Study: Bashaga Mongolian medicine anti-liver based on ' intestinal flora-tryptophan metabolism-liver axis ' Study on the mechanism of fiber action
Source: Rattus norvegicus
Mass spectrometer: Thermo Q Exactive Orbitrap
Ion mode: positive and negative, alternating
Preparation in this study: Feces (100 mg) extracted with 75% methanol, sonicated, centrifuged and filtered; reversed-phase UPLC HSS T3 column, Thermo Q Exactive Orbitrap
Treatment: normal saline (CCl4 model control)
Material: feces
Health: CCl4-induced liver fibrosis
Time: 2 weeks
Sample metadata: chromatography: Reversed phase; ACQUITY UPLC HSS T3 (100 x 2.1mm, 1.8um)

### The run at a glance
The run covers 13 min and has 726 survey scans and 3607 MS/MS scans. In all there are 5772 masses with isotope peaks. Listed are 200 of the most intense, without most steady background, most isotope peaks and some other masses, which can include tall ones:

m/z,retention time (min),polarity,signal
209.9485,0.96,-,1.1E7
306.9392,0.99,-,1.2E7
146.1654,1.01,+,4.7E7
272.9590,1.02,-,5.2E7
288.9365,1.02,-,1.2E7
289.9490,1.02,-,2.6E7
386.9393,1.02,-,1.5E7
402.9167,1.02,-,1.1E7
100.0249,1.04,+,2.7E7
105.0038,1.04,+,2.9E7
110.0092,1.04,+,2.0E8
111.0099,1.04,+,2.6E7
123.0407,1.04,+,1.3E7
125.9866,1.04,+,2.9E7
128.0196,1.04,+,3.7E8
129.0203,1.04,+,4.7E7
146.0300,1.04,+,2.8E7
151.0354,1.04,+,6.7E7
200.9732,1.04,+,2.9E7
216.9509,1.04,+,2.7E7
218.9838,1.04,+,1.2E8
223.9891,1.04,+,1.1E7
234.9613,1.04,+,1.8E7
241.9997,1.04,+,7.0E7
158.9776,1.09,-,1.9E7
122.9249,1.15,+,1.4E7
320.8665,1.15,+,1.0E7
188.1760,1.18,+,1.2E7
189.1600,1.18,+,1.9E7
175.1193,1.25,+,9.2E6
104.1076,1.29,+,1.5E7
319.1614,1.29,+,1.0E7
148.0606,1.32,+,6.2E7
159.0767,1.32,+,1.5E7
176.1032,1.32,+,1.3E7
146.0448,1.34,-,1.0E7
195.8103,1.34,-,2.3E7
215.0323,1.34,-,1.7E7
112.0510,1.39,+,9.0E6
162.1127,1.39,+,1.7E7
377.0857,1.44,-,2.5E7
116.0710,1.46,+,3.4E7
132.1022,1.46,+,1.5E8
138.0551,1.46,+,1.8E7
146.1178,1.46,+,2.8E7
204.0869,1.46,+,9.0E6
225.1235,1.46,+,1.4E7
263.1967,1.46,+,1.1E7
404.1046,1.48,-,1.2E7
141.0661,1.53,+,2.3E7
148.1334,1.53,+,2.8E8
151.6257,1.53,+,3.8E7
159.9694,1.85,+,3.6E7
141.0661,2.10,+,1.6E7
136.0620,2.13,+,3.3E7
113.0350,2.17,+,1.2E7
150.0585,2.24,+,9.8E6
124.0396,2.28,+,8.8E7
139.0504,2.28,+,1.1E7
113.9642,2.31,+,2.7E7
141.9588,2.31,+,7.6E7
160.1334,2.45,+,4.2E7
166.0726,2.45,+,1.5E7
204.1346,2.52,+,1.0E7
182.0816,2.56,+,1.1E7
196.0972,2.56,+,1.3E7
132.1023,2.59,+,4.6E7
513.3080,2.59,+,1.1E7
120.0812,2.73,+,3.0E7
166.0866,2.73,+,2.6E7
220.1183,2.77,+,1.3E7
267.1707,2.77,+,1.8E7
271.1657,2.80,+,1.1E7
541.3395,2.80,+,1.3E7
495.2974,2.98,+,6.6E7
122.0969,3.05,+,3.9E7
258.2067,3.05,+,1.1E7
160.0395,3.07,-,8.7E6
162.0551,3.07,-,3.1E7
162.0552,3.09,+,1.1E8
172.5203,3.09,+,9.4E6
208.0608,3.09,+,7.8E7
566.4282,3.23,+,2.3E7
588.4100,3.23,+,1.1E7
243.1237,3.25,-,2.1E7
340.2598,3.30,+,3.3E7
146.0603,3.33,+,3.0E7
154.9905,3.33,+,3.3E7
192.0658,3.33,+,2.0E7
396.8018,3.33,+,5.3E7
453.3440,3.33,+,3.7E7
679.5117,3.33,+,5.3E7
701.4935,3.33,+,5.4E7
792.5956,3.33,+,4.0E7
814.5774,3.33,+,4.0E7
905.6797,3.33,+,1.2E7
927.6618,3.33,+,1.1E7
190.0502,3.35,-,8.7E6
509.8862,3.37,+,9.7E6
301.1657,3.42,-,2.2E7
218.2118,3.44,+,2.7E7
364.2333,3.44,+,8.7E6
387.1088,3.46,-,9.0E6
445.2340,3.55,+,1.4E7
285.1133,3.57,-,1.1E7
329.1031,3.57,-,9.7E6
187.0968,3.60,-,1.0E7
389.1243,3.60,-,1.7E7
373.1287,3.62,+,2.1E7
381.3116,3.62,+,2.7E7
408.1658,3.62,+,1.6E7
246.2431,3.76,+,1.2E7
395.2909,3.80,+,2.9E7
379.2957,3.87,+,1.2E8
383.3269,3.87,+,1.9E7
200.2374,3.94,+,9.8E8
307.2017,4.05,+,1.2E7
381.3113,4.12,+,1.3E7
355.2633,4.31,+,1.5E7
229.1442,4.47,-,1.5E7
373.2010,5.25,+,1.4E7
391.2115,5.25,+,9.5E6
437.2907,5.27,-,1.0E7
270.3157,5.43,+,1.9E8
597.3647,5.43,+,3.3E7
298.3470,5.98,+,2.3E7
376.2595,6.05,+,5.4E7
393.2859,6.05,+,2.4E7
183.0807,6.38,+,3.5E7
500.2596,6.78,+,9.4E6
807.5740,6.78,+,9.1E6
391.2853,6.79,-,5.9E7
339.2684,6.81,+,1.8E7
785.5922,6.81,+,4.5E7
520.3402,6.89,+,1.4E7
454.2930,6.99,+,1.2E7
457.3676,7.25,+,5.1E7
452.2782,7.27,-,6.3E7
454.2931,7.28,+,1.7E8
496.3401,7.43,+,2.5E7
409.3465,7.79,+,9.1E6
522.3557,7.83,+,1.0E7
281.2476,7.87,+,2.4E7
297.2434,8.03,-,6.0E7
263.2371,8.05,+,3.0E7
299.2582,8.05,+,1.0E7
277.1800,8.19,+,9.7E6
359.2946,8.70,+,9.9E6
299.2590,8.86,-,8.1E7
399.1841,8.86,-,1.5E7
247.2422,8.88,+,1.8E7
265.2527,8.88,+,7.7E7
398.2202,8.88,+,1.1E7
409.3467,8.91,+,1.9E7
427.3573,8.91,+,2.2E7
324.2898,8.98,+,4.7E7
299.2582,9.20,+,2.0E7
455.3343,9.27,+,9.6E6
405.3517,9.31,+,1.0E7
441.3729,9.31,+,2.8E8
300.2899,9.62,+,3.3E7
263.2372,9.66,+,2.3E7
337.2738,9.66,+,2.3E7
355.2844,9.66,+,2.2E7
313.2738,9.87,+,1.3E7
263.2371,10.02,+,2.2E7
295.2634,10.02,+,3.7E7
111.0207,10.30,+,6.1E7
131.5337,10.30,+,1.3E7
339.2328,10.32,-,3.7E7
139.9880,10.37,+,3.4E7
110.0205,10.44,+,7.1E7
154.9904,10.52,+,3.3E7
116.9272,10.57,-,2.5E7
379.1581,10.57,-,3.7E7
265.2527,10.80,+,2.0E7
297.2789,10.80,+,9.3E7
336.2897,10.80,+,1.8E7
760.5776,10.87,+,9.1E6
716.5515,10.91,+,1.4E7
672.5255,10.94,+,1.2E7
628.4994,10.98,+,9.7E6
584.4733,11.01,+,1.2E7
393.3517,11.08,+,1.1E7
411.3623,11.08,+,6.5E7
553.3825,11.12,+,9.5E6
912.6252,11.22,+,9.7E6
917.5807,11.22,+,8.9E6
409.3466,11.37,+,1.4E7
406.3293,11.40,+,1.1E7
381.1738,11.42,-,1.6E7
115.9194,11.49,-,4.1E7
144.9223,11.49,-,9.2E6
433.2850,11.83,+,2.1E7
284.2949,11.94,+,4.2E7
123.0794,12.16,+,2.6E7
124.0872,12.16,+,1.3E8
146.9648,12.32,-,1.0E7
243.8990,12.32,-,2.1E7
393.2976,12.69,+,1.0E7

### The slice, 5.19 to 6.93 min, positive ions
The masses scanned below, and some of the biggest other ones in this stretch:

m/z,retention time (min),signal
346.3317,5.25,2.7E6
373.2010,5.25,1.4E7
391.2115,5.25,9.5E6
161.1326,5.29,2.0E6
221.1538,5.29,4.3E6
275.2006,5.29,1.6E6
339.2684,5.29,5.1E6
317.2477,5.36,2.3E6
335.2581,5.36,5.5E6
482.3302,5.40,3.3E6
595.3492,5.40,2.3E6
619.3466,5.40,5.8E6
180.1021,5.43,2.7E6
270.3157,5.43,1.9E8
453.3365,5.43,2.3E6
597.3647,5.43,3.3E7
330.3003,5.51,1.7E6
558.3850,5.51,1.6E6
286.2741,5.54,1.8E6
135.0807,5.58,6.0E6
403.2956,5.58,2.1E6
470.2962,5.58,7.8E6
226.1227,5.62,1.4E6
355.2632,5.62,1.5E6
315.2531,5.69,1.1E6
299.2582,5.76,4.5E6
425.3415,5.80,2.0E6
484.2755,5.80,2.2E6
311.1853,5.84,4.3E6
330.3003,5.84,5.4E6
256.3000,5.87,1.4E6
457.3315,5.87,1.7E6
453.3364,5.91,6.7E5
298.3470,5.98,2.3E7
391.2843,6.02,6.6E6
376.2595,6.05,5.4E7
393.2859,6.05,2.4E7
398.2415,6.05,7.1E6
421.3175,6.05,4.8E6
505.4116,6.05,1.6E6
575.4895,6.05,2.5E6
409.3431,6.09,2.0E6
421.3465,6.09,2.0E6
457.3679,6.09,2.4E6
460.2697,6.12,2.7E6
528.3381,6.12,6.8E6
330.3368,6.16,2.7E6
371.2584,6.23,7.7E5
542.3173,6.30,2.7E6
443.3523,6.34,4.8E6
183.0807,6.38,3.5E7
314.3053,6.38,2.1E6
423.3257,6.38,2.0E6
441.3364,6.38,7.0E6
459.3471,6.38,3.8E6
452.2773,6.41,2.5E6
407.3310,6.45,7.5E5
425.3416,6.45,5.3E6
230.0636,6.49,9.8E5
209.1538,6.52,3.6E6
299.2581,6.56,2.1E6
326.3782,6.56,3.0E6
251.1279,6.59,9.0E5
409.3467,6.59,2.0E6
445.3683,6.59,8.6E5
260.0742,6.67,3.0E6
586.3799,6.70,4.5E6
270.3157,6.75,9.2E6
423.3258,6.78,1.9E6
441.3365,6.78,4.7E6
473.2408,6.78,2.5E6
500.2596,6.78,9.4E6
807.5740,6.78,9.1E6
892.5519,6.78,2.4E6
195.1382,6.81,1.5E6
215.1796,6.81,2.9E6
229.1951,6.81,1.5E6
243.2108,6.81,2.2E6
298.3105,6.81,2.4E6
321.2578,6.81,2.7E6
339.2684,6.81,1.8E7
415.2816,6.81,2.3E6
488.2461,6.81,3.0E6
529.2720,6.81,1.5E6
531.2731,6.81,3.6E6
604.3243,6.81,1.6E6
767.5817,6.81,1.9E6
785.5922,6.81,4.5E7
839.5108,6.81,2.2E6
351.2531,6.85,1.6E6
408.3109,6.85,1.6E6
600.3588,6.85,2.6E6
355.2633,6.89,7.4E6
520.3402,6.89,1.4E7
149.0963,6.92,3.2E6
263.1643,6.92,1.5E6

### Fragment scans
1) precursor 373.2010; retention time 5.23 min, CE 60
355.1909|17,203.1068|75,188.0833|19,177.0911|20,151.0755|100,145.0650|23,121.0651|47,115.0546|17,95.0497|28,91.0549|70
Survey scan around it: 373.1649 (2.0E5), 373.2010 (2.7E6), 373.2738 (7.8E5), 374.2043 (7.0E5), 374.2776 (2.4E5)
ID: Ion formula C22H29O5+; adduct and structure open. Estimated probability 0.98.
Annotated peaks:
  203.1068: C13H15O2+ (loss of C9H14O3)
  188.0833: C12H12O2+•
  177.0911: C11H13O2+ (loss of C11H16O3)
  151.0755: C9H11O2+
  145.0650: C10H9O+
  121.0651: C8H9O+
  115.0546: C9H7+
  95.0497: C6H7O+
  91.0549: C7H7+

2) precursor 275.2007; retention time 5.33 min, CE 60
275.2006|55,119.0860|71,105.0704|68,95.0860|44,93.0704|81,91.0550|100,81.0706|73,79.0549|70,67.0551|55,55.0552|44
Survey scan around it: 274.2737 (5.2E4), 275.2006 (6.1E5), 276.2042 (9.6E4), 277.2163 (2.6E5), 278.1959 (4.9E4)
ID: Ion formula C18H27O2+; adduct and structure open. Estimated probability 0.98. Likely class: Fatty Acyls. This scan alone may not settle the call.
Annotated peaks:
  275.2006: C18H27O2+ (precursor)
  119.0860: C9H11+ (loss of C9H16O2)
  105.0704: C8H9+ (loss of C10H18O2)
  95.0860: C7H11+ (loss of C11H16O2)
  93.0704: C7H9+ (loss of C11H18O2)
  91.0550: C7H7+ (loss of C11H20O2)
  81.0706: C6H9+ (loss of C12H18O2)
  79.0549: C6H7+ (loss of C12H20O2)
  67.0551: C5H7+
  55.0552: C4H7+

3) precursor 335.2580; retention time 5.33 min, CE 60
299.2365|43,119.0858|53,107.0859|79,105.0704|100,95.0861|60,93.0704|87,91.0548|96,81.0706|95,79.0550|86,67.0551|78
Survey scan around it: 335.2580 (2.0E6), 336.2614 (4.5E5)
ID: A weak lead: MG 18:3, C21H36O4, [M+H-H2O]+. Estimated probability 0.67.
Annotated peaks:
  119.0858: C9H11+
  107.0859: C8H11+
  105.0704: C8H9+
  95.0861: C7H11+
  93.0704: C7H9+
  91.0548: C7H7+
  81.0706: C6H9+
  79.0550: C6H7+
  67.0551: C5H7+

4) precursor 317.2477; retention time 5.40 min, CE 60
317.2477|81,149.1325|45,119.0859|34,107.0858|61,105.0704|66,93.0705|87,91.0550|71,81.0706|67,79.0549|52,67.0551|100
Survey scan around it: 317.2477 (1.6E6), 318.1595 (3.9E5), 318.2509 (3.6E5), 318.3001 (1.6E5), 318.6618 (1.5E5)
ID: Appears at about the same time as scan 3, and together they fit one molecule, C21H36O4, as [M+H-H2O]+ there and [M+H-2H2O]+ here. That would make the ion C21H33O2+.
Annotated peaks:
  317.2477: C21H33O2+ (precursor)
  149.1325: C11H17+ (loss of C10H16O2)
  119.0859: C9H11+ (loss of C12H22O2)
  107.0858: C8H11+
  105.0704: C8H9+
  93.0705: C7H9+
  91.0550: C7H7+
  81.0706: C6H9+
  79.0549: C6H7+
  67.0551: C5H7+

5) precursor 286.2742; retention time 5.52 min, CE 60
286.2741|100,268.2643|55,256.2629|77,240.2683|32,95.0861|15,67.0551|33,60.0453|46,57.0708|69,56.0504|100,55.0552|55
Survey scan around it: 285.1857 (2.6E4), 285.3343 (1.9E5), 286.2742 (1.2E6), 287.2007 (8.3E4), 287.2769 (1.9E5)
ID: Ion formula C17H36NO2+; adduct and structure open. Estimated probability 1.00. Likely class: Organooxygen compounds.
Annotated peaks:
  286.2741: C17H36NO2+ (precursor)
  268.2643: C17H34NO+ (loss of H2O)
  95.0861: C7H11+
  67.0551: C5H7+
  60.0453: C2H6NO+
  57.0708: C4H9+
  56.0504: C3H6N+
  55.0552: C4H7+

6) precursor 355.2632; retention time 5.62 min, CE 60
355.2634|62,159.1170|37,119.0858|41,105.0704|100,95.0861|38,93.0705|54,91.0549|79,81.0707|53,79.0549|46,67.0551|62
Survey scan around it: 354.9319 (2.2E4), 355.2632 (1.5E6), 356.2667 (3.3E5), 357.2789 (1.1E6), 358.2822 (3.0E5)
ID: Ion formula C24H35O2+; adduct and structure open. Estimated probability 0.99. Likely class: Steroids and steroid derivatives.
Annotated peaks:
  355.2634: C24H35O2+ (precursor)
  159.1170: C12H15+ (loss of C12H20O2)
  119.0858: C9H11+
  105.0704: C8H9+
  95.0861: C7H11+
  93.0705: C7H9+
  91.0549: C7H7+
  81.0707: C6H9+
  79.0549: C6H7+
  67.0551: C5H7+

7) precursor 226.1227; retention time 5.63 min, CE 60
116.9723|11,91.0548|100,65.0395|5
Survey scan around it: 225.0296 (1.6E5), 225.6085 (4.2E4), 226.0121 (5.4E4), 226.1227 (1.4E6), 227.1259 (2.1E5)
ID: Ion formula C15H16NO+; adduct and structure open. Estimated probability 0.93. Likely class: Benzene and substituted derivatives.
Annotated peaks:
  91.0548: C7H7+ (loss of C8H9NO)
  65.0395: C5H5+ (loss of C10H11NO)

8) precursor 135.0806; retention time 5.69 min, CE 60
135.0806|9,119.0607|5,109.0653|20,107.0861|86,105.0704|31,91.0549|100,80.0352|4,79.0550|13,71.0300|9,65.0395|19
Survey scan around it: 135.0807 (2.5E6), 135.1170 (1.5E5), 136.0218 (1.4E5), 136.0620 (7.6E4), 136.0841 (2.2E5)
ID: C9H11O+; most likely C9H10O as [M+H]+. No structure assigned. Estimated probability 0.96. Likely class: Benzene and substituted derivatives.
Structure candidates for C9H10O [M+H]+, most likely first:
  3,4-Dimethylbenzaldehyde, Cc1ccc(C=O)cc1C, p=10%
  2,4-Dimethylbenzaldehyde, Cc1ccc(C=O)c(C)c1, p=10%
  other, p=80%
Annotated peaks:
  135.0806: C9H11O+ (precursor)
  109.0653: C7H9O+ (loss of C2H2)
  107.0861: C8H11+ (loss of CO)
  105.0704: C8H9+ (loss of CH2O)
  91.0549: C7H7+ (loss of C2H4O)
  79.0550: C6H7+ (loss of C3H4O)
  65.0395: C5H5+ (loss of C4H6O)

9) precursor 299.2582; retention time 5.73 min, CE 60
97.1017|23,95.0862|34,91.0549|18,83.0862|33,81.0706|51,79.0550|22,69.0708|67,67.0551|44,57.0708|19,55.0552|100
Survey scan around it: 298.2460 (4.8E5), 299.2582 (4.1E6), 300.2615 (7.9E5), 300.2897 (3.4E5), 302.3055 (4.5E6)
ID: Ion formula C18H35O3+; adduct and structure open. Estimated probability 1.00.
Annotated peaks:
  97.1017: C7H13+
  95.0862: C7H11+
  91.0549: C7H7+
  83.0862: C6H11+
  81.0706: C6H9+
  79.0550: C6H7+
  69.0708: C5H9+
  67.0551: C5H7+
  57.0708: C4H9+
  55.0552: C4H7+

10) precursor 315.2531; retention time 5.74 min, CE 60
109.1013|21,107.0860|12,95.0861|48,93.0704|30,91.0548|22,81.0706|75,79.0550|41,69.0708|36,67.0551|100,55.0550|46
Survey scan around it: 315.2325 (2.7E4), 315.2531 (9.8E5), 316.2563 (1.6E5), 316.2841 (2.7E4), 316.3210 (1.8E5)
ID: C18H35O4+; most likely C18H34O4 as [M+H]+. No structure assigned. Estimated probability 0.90. Likely class: Fatty Acyls.
Annotated peaks:
  109.1013: C8H13+
  107.0860: C8H11+
  95.0861: C7H11+
  93.0704: C7H9+
  91.0548: C7H7+
  81.0706: C6H9+
  79.0550: C6H7+
  69.0708: C5H9+
  67.0551: C5H7+
  55.0550: C4H7+

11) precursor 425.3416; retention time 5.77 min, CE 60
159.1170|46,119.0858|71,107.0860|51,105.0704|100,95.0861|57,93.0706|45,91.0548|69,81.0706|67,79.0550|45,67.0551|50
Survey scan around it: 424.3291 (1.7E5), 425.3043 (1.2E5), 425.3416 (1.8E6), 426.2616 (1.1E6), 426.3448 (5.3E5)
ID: Ion formula C29H45O2+; adduct and structure open. Estimated probability 0.99.
Annotated peaks:
  159.1170: C12H15+
  119.0858: C9H11+
  107.0860: C8H11+
  105.0704: C8H9+
  95.0861: C7H11+
  93.0706: C7H9+
  91.0548: C7H7+
  81.0706: C6H9+
  79.0550: C6H7+
  67.0551: C5H7+

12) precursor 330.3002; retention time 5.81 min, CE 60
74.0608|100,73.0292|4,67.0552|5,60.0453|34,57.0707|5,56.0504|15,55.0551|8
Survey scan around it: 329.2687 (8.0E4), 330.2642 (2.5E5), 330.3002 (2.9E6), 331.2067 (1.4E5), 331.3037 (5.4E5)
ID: Ion formula C19H40NO3+; adduct and structure open. Estimated probability 1.00.
Annotated peaks:
  74.0608: C3H8NO+
  73.0292: C3H5O2+
  67.0552: C5H7+
  60.0453: C2H6NO+
  57.0707: C4H9+
  56.0504: C3H6N+
  55.0551: C4H7+

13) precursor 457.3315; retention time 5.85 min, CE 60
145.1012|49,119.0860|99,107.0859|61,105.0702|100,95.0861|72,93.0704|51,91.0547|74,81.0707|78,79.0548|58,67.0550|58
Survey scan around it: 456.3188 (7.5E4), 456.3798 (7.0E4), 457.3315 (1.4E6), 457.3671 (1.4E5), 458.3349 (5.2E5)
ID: The ion is best explained as C29H45O4+.
Annotated peaks:
  145.1012: C11H13+
  119.0860: C9H11+
  107.0859: C8H11+
  105.0702: C8H9+
  95.0861: C7H11+
  93.0704: C7H9+
  91.0547: C7H7+
  81.0707: C6H9+
  79.0548: C6H7+
  67.0550: C5H7+

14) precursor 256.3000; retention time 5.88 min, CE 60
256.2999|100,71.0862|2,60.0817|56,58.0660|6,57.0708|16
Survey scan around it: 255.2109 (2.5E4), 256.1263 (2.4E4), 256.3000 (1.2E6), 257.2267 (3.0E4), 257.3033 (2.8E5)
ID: [M]+ of C17H38N: Trimethyltetradecylammonium, CCCCCCCCCCCCCC[N+](C)(C)C, or an isomer much like it. Estimated probability 0.94. Likely class: Organonitrogen compounds.
Annotated peaks:
  256.2999: C17H38N+ (precursor)
  71.0862: C5H11+ (loss of C12H27N)
  60.0817: C3H10N+ (loss of C14H28)
  58.0660: C3H8N+ (loss of C14H30)
  57.0708: C4H9+ (loss of C13H29N)

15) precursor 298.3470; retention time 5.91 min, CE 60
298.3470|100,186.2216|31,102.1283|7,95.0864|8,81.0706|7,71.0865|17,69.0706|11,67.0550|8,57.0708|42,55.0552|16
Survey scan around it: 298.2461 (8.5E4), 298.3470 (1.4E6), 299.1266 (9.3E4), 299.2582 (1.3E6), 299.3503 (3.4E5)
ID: Ion formula C20H44N+; adduct and structure open. Estimated probability 1.00. Likely class: Organonitrogen compounds.
Annotated peaks:
  298.3470: C20H44N+ (precursor)
  102.1283: C6H16N+ (loss of C14H28)
  71.0865: C5H11+
  69.0706: C5H9+
  57.0708: C4H9+
  55.0552: C4H7+

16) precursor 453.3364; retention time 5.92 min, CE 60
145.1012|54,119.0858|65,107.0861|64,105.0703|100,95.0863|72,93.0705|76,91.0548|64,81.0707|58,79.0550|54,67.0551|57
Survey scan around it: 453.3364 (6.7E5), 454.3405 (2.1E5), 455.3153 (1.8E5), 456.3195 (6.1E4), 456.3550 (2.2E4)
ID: Ion formula C30H45O3+; adduct and structure open. Estimated probability 1.00.
Annotated peaks:
  145.1012: C11H13+
  119.0858: C9H11+
  107.0861: C8H11+
  105.0703: C8H9+
  95.0863: C7H11+
  93.0705: C7H9+
  91.0548: C7H7+
  81.0707: C6H9+
  79.0550: C6H7+
  67.0551: C5H7+

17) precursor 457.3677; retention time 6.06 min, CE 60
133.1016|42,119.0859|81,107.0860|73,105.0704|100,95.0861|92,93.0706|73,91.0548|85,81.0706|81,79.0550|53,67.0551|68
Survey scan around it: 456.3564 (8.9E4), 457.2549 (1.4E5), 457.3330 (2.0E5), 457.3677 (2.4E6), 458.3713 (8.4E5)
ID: C30H49O3+; most likely C30H48O3 as [M+H]+. No structure assigned. Estimated probability 0.95. Likely class: Prenol lipids.
Annotated peaks:
  133.1016: C10H13+
  119.0859: C9H11+
  107.0860: C8H11+
  105.0704: C8H9+
  95.0861: C7H11+
  93.0706: C7H9+
  91.0548: C7H7+
  81.0706: C6H9+
  79.0550: C6H7+
  67.0551: C5H7+

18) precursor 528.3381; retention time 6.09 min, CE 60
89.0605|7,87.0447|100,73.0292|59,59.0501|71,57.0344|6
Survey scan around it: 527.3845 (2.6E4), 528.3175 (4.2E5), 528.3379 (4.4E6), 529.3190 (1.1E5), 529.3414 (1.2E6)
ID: C24H50NO11+; most likely C24H46O11 as [M+NH4]+. No structure assigned. Estimated probability 0.96.
Annotated peaks:
  89.0605: C4H9O2+
  87.0447: C4H7O2+
  73.0292: C3H5O2+
  59.0501: C3H7O+
  57.0344: C3H5O+

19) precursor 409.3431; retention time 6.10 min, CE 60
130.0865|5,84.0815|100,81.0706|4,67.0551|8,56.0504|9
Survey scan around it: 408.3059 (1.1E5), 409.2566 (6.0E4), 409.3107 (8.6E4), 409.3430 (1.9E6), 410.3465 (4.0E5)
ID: C24H45N2O3+; most likely C24H44N2O3 as [M+H]+. No structure assigned. Estimated probability 0.95. Likely class: Carboxylic acids and derivatives.
Annotated peaks:
  130.0865: C6H12NO2+
  84.0815: C5H10N+
  81.0706: C6H9+
  67.0551: C5H7+
  56.0504: C3H6N+

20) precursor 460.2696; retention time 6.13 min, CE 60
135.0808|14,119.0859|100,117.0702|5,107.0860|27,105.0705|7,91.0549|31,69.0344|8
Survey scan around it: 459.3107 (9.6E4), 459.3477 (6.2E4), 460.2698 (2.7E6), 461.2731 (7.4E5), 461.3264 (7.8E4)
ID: Level 4: C26H38NO6+.
Annotated peaks:
  135.0808: C9H11O+
  119.0859: C9H11+
  117.0702: C9H9+
  107.0860: C8H11+
  105.0705: C8H9+
  91.0549: C7H7+
  69.0344: C4H5O+

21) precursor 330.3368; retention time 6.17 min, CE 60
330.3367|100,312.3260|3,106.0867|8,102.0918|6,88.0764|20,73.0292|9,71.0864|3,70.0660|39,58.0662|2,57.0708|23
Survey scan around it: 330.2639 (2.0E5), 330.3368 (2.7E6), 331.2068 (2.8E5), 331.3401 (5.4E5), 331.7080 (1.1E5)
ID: Ion formula C20H44NO2+; adduct and structure open. Estimated probability 1.00.
Annotated peaks:
  330.3367: C20H44NO2+ (precursor)
  73.0292: C3H5O2+
  71.0864: C5H11+
  57.0708: C4H9+

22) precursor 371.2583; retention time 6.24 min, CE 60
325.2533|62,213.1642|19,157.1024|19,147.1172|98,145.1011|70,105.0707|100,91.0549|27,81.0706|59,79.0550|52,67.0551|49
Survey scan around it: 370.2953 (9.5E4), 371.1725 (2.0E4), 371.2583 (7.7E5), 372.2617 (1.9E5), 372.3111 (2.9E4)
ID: Ion formula C24H35O3+; adduct and structure open. Estimated probability 0.98.
Annotated peaks:
  325.2533: C23H33O+ (loss of CH2O2)
  213.1642: C16H21+ (loss of C8H14O3)
  157.1024: C12H13+
  147.1172: C11H15+
  145.1011: C11H13+
  105.0707: C8H9+
  91.0549: C7H7+
  81.0706: C6H9+
  79.0550: C6H7+
  67.0551: C5H7+

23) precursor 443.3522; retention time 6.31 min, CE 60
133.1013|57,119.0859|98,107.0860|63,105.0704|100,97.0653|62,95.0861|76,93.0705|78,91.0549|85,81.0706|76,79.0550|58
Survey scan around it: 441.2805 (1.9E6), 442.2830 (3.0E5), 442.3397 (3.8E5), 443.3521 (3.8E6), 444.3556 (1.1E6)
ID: Ion formula C29H47O3+; adduct and structure open. Estimated probability 1.00.
Annotated peaks:
  133.1013: C10H13+
  119.0859: C9H11+
  107.0860: C8H11+
  105.0704: C8H9+
  97.0653: C6H9O+
  95.0861: C7H11+
  93.0705: C7H9+
  91.0549: C7H7+
  81.0706: C6H9+
  79.0550: C6H7+

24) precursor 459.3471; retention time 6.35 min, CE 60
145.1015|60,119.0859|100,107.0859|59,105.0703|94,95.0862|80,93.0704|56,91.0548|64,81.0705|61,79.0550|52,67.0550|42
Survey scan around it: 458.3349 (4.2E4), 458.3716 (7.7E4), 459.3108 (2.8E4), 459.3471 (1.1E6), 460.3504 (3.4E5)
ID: Ion formula C29H47O4+; adduct and structure open. Estimated probability 0.99. Likely class: Prenol lipids.
Annotated peaks:
  145.1015: C11H13+
  119.0859: C9H11+
  107.0859: C8H11+
  105.0703: C8H9+
  95.0862: C7H11+
  93.0704: C7H9+
  91.0548: C7H7+
  81.0705: C6H9+
  79.0550: C6H7+
  67.0550: C5H7+

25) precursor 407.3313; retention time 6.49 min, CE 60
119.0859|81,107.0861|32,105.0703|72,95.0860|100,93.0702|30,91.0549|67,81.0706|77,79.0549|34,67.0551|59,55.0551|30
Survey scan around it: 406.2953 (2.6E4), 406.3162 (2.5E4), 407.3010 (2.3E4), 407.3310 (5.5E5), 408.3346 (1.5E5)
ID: Ion formula C29H43O+; adduct and structure open. Estimated probability 0.96.
Annotated peaks:
  119.0859: C9H11+
  107.0861: C8H11+
  105.0703: C8H9+
  95.0860: C7H11+
  93.0702: C7H9+
  91.0549: C7H7+
  81.0706: C6H9+
  79.0549: C6H7+
  67.0551: C5H7+
  55.0551: C4H7+

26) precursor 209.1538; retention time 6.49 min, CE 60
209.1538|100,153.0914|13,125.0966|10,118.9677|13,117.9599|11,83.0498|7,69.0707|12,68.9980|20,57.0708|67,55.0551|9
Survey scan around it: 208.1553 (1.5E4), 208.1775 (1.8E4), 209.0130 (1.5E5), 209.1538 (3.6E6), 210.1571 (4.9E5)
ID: Ion formula C13H21O2+; adduct and structure open. Estimated probability 0.99.
Annotated peaks:
  209.1538: C13H21O2+ (precursor)
  153.0914: C9H13O2+ (loss of C4H8)
  125.0966: C8H13O+ (loss of C5H8O)
  83.0498: C5H7O+ (loss of C8H14O)
  69.0707: C5H9+ (loss of C8H12O2)
  68.9980: C3HO2+ (loss of C10H20)
  57.0708: C4H9+ (loss of C9H12O2)
  55.0551: C4H7+ (loss of C9H14O2)

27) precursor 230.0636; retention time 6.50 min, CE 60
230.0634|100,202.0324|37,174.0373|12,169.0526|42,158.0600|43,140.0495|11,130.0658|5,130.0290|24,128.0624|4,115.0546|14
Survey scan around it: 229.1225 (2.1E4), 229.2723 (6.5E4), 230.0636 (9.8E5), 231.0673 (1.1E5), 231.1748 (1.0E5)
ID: Ion formula C13H12NOS+; adduct and structure open. Estimated probability 0.94.
Annotated peaks:
  230.0634: C13H12NOS+ (precursor)
  202.0324: C11H8NOS+ (loss of C2H4)
  174.0373: C10H8NS+ (loss of C3H4O)
  169.0526: C11H7NO+•
  158.0600: C10H8NO+ (loss of C3H4S)
  140.0495: C10H6N+ (loss of C3H6OS)
  130.0658: C9H8N+ (loss of C4H4OS)
  115.0546: C9H7+ (loss of C4H5NOS)

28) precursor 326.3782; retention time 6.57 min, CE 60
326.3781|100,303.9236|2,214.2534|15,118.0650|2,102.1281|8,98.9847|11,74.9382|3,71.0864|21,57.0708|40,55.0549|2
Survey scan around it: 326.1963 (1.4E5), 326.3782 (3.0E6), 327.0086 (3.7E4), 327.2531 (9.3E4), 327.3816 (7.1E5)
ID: Ion formula C22H48N+; adduct and structure open. Estimated probability 0.99. Likely class: Organonitrogen compounds.
Annotated peaks:
  326.3781: C22H48N+ (precursor)
  214.2534: C14H32N+ (loss of C8H16)
  102.1281: C6H16N+
  71.0864: C5H11+
  57.0708: C4H9+
  55.0549: C4H7+

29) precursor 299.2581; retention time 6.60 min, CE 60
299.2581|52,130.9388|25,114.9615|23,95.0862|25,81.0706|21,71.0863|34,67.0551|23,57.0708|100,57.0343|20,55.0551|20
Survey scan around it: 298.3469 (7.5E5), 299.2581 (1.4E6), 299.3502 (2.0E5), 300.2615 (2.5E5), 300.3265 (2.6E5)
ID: Ion formula C18H35O3+; adduct and structure open. Estimated probability 1.00.
Annotated peaks:
  299.2581: C18H35O3+ (precursor)
  95.0862: C7H11+
  81.0706: C6H9+
  71.0863: C5H11+
  67.0551: C5H7+
  57.0708: C4H9+
  57.0343: C3H5O+
  55.0551: C4H7+

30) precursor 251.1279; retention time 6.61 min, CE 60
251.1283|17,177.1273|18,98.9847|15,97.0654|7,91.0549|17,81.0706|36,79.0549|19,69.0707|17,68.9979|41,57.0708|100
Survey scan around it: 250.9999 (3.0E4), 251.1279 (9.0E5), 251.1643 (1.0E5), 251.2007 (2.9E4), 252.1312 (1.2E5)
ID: C14H19O4+; most likely C14H18O4 as [M+H]+. No structure assigned. Estimated probability 0.94.
Structure candidates for C14H18O4 [M+H]+, most likely first:
  3,6-ditert-butylfuro[3,2-b]furan-2,5-dione, CC(C)(C)C1=C2OC(=O)C(C(C)(C)C)=C2OC1=O, p=7%
  1,4-ditert-butylfuro[3,4-c]furan-3,6-dione, CC(C)(C)C1=C2C(=O)OC(C(C)(C)C)=C2C(=O)O1, p=7%
  C=CC1(C)COC(=O)C12OC(C(C)CC)=CC2=O, p=6%
  other, p=80%
Annotated peaks:
  251.1283: C14H19O4+ (precursor)
  177.1273: C12H17O+ (loss of C2H2O3)
  97.0654: C6H9O+ (loss of C8H10O3)
  91.0549: C7H7+ (loss of C7H12O4)
  81.0706: C6H9+ (loss of C8H10O4)
  79.0549: C6H7+ (loss of C8H12O4)
  69.0707: C5H9+ (loss of C9H10O4)
  68.9979: C3HO2+ (loss of C11H18O2)
  57.0708: C4H9+ (loss of C10H10O4)

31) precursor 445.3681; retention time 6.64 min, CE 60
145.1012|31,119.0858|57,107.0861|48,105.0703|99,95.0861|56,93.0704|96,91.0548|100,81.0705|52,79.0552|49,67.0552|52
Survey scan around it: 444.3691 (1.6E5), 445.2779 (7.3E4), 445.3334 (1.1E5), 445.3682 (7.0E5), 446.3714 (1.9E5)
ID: Ion formula C29H49O3+; adduct and structure open. Estimated probability 0.99.
Annotated peaks:
  145.1012: C11H13+
  119.0858: C9H11+
  107.0861: C8H11+
  105.0703: C8H9+
  95.0861: C7H11+
  93.0704: C7H9+
  91.0548: C7H7+
  81.0705: C6H9+
  79.0552: C6H7+
  67.0552: C5H7+

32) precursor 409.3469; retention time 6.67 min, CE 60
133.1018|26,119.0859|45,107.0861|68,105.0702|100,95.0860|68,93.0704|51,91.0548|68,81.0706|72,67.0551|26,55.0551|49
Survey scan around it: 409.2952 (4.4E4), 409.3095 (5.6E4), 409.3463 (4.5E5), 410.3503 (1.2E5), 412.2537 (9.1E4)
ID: Ion formula C29H45O+; adduct and structure open. Estimated probability 0.99.
Annotated peaks:
  133.1018: C10H13+
  119.0859: C9H11+
  107.0861: C8H11+
  105.0702: C8H9+
  95.0860: C7H11+
  93.0704: C7H9+
  91.0548: C7H7+
  81.0706: C6H9+
  67.0551: C5H7+
  55.0551: C4H7+

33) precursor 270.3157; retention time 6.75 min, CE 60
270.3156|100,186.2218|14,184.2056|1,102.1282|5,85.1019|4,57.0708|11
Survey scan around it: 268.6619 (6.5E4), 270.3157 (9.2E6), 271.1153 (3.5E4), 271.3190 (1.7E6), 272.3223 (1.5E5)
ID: Ion formula C18H40N+; adduct and structure open. Estimated probability 1.00. Likely class: Organonitrogen compounds.
Annotated peaks:
  270.3156: C18H40N+ (precursor)
  186.2218: C12H28N+ (loss of C6H12)
  102.1282: C6H16N+ (loss of C12H24)
  85.1019: C6H13+ (loss of C12H27N)
  57.0708: C4H9+

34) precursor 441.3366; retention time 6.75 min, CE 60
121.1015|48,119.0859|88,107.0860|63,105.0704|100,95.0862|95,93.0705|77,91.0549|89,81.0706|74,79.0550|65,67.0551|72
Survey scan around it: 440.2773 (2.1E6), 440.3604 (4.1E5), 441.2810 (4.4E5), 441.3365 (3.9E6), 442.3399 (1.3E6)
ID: Ion formula C29H45O3+; adduct and structure open. Estimated probability 1.00.
Annotated peaks:
  121.1015: C9H13+
  119.0859: C9H11+
  107.0860: C8H11+
  105.0704: C8H9+
  95.0862: C7H11+
  93.0705: C7H9+
  91.0549: C7H7+
  81.0706: C6H9+
  79.0550: C6H7+
  67.0551: C5H7+

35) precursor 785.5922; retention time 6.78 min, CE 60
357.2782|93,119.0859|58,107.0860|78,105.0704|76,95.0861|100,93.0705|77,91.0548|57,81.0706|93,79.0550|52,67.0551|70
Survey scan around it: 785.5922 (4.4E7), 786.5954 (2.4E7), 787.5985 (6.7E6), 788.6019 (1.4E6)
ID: Ion formula C48H81O8+; adduct and structure open. Estimated probability 1.00. Likely class: Steroids and steroid derivatives.
Annotated peaks:
  119.0859: C9H11+
  107.0860: C8H11+
  105.0704: C8H9+
  95.0861: C7H11+
  93.0705: C7H9+
  91.0548: C7H7+
  81.0706: C6H9+
  79.0550: C6H7+
  67.0551: C5H7+

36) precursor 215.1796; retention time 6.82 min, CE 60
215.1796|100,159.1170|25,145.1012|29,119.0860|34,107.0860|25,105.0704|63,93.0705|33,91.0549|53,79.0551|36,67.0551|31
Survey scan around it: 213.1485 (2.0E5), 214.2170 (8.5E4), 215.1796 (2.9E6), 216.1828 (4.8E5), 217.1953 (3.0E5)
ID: Ion formula C16H23+; adduct and structure open. Estimated probability 0.98.
Annotated peaks:
  215.1796: C16H23+ (precursor)
  159.1170: C12H15+ (loss of C4H8)
  145.1012: C11H13+ (loss of C5H10)
  119.0860: C9H11+ (loss of C7H12)
  107.0860: C8H11+ (loss of C8H12)
  105.0704: C8H9+ (loss of C8H14)
  93.0705: C7H9+ (loss of C9H14)
  91.0549: C7H7+ (loss of C9H16)
  79.0551: C6H7+ (loss of C10H16)
  67.0551: C5H7+ (loss of C11H16)

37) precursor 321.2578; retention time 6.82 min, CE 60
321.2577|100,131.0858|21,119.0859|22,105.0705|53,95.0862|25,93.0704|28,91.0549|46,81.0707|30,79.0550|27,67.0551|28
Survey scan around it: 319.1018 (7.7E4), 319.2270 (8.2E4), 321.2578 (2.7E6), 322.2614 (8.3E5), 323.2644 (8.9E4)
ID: Ion formula C24H33+; adduct and structure open. Another ion of the same compound would help confirm this. Estimated probability 0.95.
Annotated peaks:
  321.2577: C24H33+ (precursor)
  131.0858: C10H11+ (loss of C14H22)
  119.0859: C9H11+
  105.0705: C8H9+
  95.0862: C7H11+
  93.0704: C7H9+
  91.0549: C7H7+
  81.0707: C6H9+
  79.0550: C6H7+
  67.0551: C5H7+

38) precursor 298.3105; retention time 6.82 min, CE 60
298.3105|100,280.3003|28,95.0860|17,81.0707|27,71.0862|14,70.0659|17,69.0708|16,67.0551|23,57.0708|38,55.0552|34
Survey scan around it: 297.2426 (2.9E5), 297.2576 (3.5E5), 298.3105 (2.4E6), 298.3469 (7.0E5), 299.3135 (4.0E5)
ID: C19H40NO+; most likely C19H39NO as [M+H]+. No structure assigned. Estimated probability 0.91.
Annotated peaks:
  298.3105: C19H40NO+ (precursor)
  95.0860: C7H11+
  81.0707: C6H9+
  71.0862: C5H11+
  70.0659: C4H8N+
  69.0708: C5H9+
  67.0551: C5H7+
  57.0708: C4H9+
  55.0552: C4H7+

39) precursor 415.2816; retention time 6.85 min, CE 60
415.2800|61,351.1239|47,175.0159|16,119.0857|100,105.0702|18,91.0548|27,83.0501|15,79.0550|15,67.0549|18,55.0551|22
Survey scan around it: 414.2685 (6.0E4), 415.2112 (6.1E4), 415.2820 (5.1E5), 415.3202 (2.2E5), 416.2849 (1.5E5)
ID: Small ions: 119.0857 C9H11+, 105.0702 C8H9+, 91.0548 C7H7+, 79.0550 C6H7+, 67.0549 C5H7+. Often a marker: 91.0548 (benzyl or tropylium); isomers are possible.

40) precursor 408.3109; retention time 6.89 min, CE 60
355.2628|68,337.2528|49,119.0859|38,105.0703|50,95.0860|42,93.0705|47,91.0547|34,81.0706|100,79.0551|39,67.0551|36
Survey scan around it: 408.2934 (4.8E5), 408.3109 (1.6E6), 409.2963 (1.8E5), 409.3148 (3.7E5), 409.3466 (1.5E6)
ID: C24H42NO4+; most likely C24H38O4 as [M+NH4]+. No structure assigned. Estimated probability 0.97. Likely class: Steroids and steroid derivatives.
Annotated peaks:
  119.0859: C9H11+
  105.0703: C8H9+
  95.0860: C7H11+
  93.0705: C7H9+
  91.0547: C7H7+
  81.0706: C6H9+
  79.0551: C6H7+
  67.0551: C5H7+

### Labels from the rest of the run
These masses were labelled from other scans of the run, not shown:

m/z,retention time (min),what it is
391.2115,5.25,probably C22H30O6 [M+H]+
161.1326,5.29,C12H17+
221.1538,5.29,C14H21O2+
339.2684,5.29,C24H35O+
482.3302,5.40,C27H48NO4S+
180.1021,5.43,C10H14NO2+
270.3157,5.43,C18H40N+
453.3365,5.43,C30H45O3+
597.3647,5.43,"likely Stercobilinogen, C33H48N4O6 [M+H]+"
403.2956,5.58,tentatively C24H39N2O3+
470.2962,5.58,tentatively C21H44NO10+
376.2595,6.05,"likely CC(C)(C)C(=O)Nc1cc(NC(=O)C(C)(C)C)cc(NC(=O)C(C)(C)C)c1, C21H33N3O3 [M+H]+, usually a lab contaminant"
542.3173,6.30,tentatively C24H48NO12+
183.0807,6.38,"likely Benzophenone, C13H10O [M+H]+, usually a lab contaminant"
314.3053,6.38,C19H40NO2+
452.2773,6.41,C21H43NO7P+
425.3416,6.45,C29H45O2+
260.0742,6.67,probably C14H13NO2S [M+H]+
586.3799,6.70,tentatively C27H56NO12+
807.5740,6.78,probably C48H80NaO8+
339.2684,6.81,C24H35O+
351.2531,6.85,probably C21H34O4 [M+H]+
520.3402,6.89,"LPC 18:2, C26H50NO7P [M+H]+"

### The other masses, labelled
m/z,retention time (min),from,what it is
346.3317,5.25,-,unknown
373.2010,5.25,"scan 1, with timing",probably [M+H-H2O]+ of the molecule that gives 391.2115 (C22H30O6)
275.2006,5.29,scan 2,probably C18H27O2+
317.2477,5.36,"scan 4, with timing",probably [M+H-2H2O]+ of the molecule that gives 335.2581 (tentatively MG 18:3)
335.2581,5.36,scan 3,"tentatively MG 18:3, C21H36O4 [M+H-H2O]+"
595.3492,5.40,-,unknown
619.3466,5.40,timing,probably [M+Na]+ of the molecule that gives 597.3647 (likely Stercobilinogen)
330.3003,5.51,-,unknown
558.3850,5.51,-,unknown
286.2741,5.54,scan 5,C17H36NO2+
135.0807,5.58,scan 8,probably C9H10O [M+H]+
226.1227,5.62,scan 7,C15H16NO+
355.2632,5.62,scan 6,C24H35O2+
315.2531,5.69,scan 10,probably C18H34O4 [M+H]+
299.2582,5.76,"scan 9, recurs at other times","C18H35O3+ (perhaps background, or a peak's tail)"
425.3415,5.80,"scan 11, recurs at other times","C29H45O2+ (perhaps background, or a peak's tail)"
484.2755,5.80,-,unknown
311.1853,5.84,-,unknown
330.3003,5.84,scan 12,C19H40NO3+
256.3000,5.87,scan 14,"Trimethyltetradecylammonium or an isomer, C17H38N [M]+, usually a lab contaminant"
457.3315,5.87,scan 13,C29H45O4+
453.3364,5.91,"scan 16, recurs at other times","C30H45O3+ (perhaps background, or a peak's tail)"
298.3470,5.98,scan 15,C20H44N+
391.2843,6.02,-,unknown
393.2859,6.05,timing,"probably [M+NH4]+ of the molecule that gives 376.2595 (C21H33N3O3), usually a lab contaminant"
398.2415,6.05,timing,"probably [M+Na]+ of the molecule that gives 376.2595 (C21H33N3O3), usually a lab contaminant"
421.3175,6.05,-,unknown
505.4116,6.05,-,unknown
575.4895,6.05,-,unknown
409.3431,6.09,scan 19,probably C24H44N2O3 [M+H]+
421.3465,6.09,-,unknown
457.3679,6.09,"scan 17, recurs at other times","probably C30H48O3 [M+H]+ (perhaps background, or a peak's tail)"
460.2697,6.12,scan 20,C26H38NO6+
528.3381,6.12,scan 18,probably C24H46O11 [M+NH4]+
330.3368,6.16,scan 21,C20H44NO2+
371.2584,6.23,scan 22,C24H35O3+
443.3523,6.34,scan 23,C29H47O3+
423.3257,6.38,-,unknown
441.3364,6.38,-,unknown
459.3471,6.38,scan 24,C29H47O4+
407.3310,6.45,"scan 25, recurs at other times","C29H43O+ (perhaps background, or a peak's tail)"
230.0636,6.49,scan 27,C13H12NOS+
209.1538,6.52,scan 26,C13H21O2+
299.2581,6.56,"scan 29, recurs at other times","C18H35O3+ (perhaps background, or a peak's tail)"
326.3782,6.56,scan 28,C22H48N+
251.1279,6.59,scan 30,probably C14H18O4 [M+H]+
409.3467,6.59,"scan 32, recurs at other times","C29H45O+ (perhaps background, or a peak's tail)"
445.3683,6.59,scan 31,C29H49O3+
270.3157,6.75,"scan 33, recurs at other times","C18H40N+ (perhaps background, or a peak's tail)"
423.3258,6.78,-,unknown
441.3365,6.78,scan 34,C29H45O3+
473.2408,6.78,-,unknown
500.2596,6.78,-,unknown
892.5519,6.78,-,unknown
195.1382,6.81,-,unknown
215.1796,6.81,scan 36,C16H23+
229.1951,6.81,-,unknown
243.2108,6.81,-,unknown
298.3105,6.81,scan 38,probably C19H39NO [M+H]+
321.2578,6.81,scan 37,probably C24H33+
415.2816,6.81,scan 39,unknown
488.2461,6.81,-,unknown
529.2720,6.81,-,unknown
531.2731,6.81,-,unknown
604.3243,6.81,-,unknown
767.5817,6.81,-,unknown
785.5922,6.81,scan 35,C48H81O8+
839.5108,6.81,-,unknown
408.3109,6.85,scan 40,probably C24H38O4 [M+NH4]+
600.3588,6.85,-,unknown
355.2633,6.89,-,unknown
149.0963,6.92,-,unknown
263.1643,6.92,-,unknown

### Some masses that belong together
- At 5.25 min, 2 masses probably come from one molecule, C22H30O6: 391.2115 [M+H]+ and 373.2010 [M+H-H2O]+.
- At 5.36 min, 2 masses probably come from one molecule, tentatively MG 18:3 (C21H36O4): 335.2581 [M+H-H2O]+ and 317.2477 [M+H-2H2O]+.
- At 5.43 min, 2 masses probably come from one molecule, likely Stercobilinogen (C33H48N4O6): 597.3647 [M+H]+ and 619.3466 [M+Na]+.
- At 6.05 min, 3 masses probably come from one molecule, likely CC(C)(C)C(=O)Nc1cc(NC(=O)C(C)(C)C)cc(NC(=O)C(C)(C)C)c1 (C21H33N3O3), usually a lab contaminant: 376.2595 [M+H]+, 398.2415 [M+Na]+ and 393.2859 [M+NH4]+.